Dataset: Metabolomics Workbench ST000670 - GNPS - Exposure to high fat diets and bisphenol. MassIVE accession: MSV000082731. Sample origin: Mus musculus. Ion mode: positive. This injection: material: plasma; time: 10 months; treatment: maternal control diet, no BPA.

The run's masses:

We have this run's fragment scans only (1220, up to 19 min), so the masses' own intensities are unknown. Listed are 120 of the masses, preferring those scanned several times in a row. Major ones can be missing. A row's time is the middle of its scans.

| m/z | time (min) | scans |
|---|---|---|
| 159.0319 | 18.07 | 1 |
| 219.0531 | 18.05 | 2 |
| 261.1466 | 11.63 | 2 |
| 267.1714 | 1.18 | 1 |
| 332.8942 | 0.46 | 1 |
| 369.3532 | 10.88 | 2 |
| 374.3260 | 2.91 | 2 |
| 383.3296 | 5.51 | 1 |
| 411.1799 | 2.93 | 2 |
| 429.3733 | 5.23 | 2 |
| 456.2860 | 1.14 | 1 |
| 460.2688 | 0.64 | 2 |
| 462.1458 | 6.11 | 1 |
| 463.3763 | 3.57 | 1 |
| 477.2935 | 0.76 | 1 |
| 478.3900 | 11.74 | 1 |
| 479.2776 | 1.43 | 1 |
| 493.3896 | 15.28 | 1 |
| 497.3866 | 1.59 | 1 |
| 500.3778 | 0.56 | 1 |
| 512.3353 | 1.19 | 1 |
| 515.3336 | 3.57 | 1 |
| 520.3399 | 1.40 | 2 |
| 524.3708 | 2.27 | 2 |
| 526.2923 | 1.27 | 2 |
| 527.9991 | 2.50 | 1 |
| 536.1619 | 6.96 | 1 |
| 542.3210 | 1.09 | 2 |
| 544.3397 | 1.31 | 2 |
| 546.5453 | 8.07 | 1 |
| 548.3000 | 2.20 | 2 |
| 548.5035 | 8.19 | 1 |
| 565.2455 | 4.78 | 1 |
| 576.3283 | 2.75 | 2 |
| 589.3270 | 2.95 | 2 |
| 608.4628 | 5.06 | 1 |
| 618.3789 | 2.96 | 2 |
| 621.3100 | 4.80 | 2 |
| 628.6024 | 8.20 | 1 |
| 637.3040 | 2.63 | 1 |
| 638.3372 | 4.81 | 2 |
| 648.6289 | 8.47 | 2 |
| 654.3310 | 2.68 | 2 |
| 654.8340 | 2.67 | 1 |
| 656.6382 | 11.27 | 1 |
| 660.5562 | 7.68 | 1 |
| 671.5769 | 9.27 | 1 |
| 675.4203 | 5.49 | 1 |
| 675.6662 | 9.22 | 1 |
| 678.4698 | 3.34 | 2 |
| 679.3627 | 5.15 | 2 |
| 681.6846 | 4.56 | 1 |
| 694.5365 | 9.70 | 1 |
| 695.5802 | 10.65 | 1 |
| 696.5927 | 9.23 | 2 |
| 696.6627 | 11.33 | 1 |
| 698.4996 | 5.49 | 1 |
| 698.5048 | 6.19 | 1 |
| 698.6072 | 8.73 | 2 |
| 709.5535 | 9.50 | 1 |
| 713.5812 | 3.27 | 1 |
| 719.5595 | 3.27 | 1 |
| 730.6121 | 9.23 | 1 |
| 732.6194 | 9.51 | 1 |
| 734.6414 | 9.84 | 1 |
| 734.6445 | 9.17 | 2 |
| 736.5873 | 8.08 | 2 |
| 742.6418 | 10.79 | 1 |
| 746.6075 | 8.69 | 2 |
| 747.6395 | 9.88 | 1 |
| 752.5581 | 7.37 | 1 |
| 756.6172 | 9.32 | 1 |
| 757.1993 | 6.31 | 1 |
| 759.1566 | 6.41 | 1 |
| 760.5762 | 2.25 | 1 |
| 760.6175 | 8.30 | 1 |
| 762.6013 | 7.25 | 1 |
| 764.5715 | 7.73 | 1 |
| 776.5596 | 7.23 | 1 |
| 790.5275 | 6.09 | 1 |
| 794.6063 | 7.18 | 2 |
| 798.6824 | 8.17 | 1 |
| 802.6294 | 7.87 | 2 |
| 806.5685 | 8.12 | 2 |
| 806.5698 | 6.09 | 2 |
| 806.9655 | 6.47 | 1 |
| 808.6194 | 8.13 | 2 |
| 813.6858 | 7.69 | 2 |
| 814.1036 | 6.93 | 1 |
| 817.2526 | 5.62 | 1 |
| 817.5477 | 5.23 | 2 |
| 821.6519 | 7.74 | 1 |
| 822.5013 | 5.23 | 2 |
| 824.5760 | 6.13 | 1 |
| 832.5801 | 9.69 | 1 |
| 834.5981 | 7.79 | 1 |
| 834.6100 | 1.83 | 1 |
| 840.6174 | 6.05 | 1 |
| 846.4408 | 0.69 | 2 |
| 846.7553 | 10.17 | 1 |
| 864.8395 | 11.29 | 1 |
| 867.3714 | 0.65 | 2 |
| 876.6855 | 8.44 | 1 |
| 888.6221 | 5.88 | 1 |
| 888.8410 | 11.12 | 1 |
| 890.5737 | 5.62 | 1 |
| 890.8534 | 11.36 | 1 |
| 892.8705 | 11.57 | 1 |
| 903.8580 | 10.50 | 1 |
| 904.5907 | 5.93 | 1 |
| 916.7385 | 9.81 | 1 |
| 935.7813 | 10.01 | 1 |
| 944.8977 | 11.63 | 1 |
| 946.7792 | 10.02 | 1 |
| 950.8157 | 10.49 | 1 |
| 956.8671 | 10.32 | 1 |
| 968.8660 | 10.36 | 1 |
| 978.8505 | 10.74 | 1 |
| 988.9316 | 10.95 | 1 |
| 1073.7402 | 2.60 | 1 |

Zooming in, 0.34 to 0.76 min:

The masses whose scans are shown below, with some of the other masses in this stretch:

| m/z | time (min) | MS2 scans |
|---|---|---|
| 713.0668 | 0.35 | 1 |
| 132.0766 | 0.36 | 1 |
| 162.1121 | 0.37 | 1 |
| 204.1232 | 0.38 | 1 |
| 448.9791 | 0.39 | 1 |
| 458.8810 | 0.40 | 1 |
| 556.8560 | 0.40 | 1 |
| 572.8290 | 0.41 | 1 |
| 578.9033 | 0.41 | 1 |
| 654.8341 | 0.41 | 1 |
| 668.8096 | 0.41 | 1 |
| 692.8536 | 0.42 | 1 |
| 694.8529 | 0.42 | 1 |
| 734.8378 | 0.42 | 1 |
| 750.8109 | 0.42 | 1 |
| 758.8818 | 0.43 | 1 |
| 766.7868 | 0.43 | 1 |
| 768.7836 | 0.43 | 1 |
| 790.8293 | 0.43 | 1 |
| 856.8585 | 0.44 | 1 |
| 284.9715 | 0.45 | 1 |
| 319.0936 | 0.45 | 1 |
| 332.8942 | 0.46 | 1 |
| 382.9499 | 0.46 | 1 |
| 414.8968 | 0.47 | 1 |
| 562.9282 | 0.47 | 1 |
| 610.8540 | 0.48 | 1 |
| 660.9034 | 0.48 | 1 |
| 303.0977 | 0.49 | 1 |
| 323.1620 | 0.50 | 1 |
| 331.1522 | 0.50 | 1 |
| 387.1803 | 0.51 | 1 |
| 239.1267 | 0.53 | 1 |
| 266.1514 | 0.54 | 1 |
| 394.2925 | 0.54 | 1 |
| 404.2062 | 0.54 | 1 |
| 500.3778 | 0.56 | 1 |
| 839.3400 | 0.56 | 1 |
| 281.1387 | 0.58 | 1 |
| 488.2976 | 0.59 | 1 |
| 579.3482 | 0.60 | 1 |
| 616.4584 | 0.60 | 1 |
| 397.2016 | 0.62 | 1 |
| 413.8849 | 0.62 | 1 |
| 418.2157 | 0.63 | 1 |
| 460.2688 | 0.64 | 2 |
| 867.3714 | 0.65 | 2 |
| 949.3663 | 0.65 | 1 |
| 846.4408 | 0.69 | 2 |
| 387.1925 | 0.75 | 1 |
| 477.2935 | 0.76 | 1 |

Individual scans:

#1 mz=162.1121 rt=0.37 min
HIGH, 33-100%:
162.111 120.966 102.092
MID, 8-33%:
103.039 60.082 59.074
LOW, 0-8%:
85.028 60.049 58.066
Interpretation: The ion is C7H16NO3+.

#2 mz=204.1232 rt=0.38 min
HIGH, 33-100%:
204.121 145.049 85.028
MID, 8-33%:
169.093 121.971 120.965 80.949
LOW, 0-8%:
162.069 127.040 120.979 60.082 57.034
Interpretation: Losses from the precursor: C3H9N to 145.049. Low-mass fragments fit 85.028 C4H5O2+, 60.082 C3H10N+, 57.034 C3H5O+.

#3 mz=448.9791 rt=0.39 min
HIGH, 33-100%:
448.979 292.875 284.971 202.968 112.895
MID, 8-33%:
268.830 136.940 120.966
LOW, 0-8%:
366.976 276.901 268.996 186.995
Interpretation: Reads as inorganic or metal-containing ion. Confidence 0.80.

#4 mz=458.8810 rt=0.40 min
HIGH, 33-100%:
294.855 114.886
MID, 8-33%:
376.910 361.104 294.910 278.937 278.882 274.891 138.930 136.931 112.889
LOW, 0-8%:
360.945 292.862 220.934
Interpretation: Reads as inorganic or metal-containing ion. Confidence 0.80.

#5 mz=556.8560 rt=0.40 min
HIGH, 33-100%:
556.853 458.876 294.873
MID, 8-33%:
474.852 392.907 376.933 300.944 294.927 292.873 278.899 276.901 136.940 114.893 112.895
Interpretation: Reads as inorganic or metal-containing ion. Confidence 0.80.

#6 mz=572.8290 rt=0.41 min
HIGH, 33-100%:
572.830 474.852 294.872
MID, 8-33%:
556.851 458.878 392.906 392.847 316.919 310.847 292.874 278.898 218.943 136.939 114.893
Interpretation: Reads as inorganic or metal-containing ion. Confidence 0.80.

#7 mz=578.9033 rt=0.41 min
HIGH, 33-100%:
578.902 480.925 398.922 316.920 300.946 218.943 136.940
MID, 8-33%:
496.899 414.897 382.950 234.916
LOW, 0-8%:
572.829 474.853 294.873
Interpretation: Reads as inorganic or metal-containing ion. Confidence 0.80.

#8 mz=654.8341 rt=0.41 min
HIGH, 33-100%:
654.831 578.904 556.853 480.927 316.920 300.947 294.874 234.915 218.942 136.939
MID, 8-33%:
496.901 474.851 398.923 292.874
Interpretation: Reads as inorganic or metal-containing ion. Confidence 0.80.

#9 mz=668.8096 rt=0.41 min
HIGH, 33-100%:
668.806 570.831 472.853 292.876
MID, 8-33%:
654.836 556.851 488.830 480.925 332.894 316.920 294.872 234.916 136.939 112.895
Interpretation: Reads as inorganic or metal-containing ion. Confidence 0.80.

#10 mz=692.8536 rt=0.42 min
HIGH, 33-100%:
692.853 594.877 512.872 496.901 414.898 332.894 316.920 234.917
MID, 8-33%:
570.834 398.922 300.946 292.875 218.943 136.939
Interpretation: Reads as inorganic or metal-containing ion. Confidence 0.80.

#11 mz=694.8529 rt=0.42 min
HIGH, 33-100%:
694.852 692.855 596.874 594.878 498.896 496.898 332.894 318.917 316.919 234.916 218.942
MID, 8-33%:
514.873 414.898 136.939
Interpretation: Reads as inorganic or metal-containing ion. Confidence 0.80.

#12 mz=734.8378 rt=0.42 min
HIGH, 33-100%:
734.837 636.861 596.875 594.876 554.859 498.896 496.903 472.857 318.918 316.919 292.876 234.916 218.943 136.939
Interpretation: Losses from the precursor: H3PO4 to 636.861. Tentative formulas, best first: C19H10BrCl2N2O20+ 0.15.

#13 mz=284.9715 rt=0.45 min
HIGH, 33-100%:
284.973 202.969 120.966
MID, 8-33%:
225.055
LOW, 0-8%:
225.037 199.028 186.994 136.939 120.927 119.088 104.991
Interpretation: Reads as inorganic or metal-containing ion. Confidence 0.80.

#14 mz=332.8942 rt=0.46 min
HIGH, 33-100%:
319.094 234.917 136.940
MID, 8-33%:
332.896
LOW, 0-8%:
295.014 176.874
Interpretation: Reads as inorganic or metal-containing ion. Confidence 0.80.

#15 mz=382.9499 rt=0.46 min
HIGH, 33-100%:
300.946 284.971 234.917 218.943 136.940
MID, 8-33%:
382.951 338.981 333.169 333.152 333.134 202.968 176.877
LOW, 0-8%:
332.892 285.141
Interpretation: Reads as inorganic or metal-containing ion. Confidence 0.80.

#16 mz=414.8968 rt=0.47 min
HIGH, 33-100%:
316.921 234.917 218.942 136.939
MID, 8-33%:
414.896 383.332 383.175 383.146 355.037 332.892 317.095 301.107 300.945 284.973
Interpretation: Reads as inorganic or metal-containing ion. Confidence 0.80.

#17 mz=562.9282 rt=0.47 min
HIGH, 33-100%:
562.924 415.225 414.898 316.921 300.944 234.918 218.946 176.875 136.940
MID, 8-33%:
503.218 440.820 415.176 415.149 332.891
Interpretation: Reads as inorganic or metal-containing ion. This scan alone may not settle the call. Confidence 0.75.

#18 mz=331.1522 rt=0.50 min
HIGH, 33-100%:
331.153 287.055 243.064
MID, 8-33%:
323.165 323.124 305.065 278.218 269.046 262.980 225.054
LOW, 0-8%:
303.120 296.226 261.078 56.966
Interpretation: Losses from the precursor: C2H4 to 303.120.

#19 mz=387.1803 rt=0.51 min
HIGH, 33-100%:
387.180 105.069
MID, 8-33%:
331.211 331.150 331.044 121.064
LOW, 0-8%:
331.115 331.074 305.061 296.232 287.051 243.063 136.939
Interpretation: Ion formula probably C22H27O6+. Confidence 0.67.
Fragment ions: m/z 105.069 C8H9+; m/z 121.064 C8H9O+; m/z 387.180 C22H27O6+ (precursor)
Candidates for C22H26O6 [M+H]+, with the chance of each: 43% Cc1ccc(C2OC3COC(c4ccc(C)cc4)OC3C(C(O)CO)O2)cc1; 5% Cc1cccc(C2OC3COC(c4cccc(C)c4)OC3C(C(O)CO)O2)c1; 5% Cc1ccc(C2OC3COC(c4ccccc4C)OC3C(C(O)CO)O2)cc1; 47% other

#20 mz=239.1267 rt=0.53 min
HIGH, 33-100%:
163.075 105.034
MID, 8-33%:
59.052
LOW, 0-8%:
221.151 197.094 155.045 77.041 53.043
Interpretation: Likely formula C13H18O4 ([M+H]+, ion C13H19O4+). Confidence 0.89. Class: Benzene and substituted derivatives. This scan alone may not settle the call.
Fragment ions: m/z 105.034 C7H5O+; m/z 163.075 C10H11O2+ loss of C3H8O2
Candidates for C13H18O4 [M+H]+, with the chance of each: 14% 1-(2-hydroxypropoxy)propan-2-yl benzoate, CC(O)COCC(C)OC(=O)c1ccccc1; 4% 1-(1-hydroxypropan-2-yloxy)propan-2-yl benzoate, CC(CO)OCC(C)OC(=O)c1ccccc1; 82% other

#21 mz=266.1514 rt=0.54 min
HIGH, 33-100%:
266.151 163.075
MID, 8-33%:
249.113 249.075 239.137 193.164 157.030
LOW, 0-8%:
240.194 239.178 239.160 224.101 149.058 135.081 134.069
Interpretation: Ion formula probably C13H25KNO2+. This ion alone may not settle the call.

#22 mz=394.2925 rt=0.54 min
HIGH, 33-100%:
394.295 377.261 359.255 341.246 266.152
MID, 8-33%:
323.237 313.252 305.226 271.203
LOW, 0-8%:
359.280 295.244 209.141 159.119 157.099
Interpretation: Ion formula probably C23H40NO4+. This scan alone may not settle the call.

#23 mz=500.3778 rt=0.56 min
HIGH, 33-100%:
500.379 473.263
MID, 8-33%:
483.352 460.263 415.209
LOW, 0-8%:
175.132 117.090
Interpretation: Ion formula probably C24H54NO9+. Much of the strong signal is not assigned to this ion.

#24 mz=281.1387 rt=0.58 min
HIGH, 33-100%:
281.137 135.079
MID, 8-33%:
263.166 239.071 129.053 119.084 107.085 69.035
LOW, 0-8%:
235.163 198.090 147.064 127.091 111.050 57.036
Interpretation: The ion is C15H21O5+. This scan alone may not settle the call. Confidence 0.96.
Fragment ions: m/z 107.085 C8H11+; m/z 135.079 C9H11O+; m/z 147.064 C6H11O4+; m/z 281.137 C15H21O5+ (precursor)
Candidates for C15H22O6 [M+H-H2O]+, with the chance of each: 24% Cc1ccc(C2OC(CO)C(O)C(C(O)CO)O2)cc1C; 8% Cc1ccc(C2OCC(O)C(C(O)C(O)CO)O2)cc1C; 6% Cc1ccc(C2OCC(O)C(C(O)C(O)CO)O2)c(C)c1; 62% other

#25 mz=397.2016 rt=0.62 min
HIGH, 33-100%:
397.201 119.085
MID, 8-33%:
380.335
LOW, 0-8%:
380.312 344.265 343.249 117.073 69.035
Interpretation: The ion is C24H29O5+. This scan alone may not settle the call. Confidence 0.94.
Fragment ions: m/z 119.085 C9H11+; m/z 397.201 C24H29O5+ (precursor)
Candidates for C24H30O6 [M+H-H2O]+, with the chance of each: 17% Dimethyldibenzylidene sorbitol, Cc1ccc(C2OC3COC(c4ccc(C)c(C)c4)OC3C(C(O)CO)O2)cc1C; 6% Cc1ccc(C)c(C2OC3COC(c4cc(C)ccc4C)OC3C(C(O)CO)O2)c1; 77% other

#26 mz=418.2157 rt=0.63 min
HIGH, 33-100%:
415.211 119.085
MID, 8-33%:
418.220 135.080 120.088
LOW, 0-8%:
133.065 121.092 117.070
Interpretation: Low-mass fragments fit 119.085 C9H11+, 117.070 C9H9+.

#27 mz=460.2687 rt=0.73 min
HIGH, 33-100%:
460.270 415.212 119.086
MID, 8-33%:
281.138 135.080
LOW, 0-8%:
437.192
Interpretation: Ion formula probably C26H38NO6+. Confidence 0.59.
Fragment ions: m/z 119.086 C9H11+; m/z 135.080 C9H11O+; m/z 281.138 C15H21O5+; m/z 415.212 C24H31O6+ loss of C2H7N; m/z 460.270 C26H38NO6+ (precursor)

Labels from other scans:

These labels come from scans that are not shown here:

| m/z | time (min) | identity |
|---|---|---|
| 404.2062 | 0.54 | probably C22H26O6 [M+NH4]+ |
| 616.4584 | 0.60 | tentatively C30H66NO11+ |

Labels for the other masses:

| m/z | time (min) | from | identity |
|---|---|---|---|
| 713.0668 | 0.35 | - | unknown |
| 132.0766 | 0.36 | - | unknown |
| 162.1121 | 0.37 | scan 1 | probably C7H16NO3+ |
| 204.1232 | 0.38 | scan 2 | unknown |
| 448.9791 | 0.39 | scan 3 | probably an inorganic or metal-containing ion |
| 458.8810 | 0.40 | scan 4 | probably an inorganic or metal-containing ion |
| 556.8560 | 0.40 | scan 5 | probably an inorganic or metal-containing ion |
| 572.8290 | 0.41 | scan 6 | probably an inorganic or metal-containing ion |
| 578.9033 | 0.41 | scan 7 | probably an inorganic or metal-containing ion |
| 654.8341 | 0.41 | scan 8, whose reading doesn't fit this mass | unknown |
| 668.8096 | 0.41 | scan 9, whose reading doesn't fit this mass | unknown |
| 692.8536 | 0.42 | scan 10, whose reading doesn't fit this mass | unknown |
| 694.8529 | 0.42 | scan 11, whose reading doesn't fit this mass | unknown |
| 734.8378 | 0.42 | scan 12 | unknown |
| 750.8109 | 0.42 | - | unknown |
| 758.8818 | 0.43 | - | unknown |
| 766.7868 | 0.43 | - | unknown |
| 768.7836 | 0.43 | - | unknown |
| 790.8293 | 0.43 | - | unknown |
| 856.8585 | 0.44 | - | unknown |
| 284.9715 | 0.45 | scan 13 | probably an inorganic or metal-containing ion |
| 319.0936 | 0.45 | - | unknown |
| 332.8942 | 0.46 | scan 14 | probably an inorganic or metal-containing ion |
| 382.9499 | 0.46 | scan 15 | probably an inorganic or metal-containing ion |
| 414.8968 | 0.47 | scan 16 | probably an inorganic or metal-containing ion |
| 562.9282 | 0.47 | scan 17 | probably an inorganic or metal-containing ion |
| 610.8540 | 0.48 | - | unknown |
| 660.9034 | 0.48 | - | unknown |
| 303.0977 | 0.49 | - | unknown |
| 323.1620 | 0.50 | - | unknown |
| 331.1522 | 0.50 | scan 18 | unknown |
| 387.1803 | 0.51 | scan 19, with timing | probably [M+H]+ of the molecule that gives 404.2062 (C22H26O6) |
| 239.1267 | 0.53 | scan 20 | probably C13H18O4 [M+H]+ |
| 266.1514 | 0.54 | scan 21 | tentatively C13H25KNO2+ |
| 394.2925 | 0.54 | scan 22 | tentatively C23H40NO4+ |
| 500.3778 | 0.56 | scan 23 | tentatively C24H54NO9+ (the spectrum may be mixed) |
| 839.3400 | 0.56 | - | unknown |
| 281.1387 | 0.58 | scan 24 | probably C15H21O5+ |
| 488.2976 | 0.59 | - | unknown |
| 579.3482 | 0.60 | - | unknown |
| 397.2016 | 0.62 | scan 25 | probably C24H29O5+ |
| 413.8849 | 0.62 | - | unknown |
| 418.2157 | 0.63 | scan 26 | unknown |
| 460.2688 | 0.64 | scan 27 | tentatively C26H38NO6+ |
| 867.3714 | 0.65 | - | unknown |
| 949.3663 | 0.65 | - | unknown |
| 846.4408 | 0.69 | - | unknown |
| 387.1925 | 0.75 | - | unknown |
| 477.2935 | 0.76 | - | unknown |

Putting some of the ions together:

- At 0.54 min, 2 masses probably come from one molecule, C22H26O6: 404.2062 [M+NH4]+ and 387.1803 [M+H]+.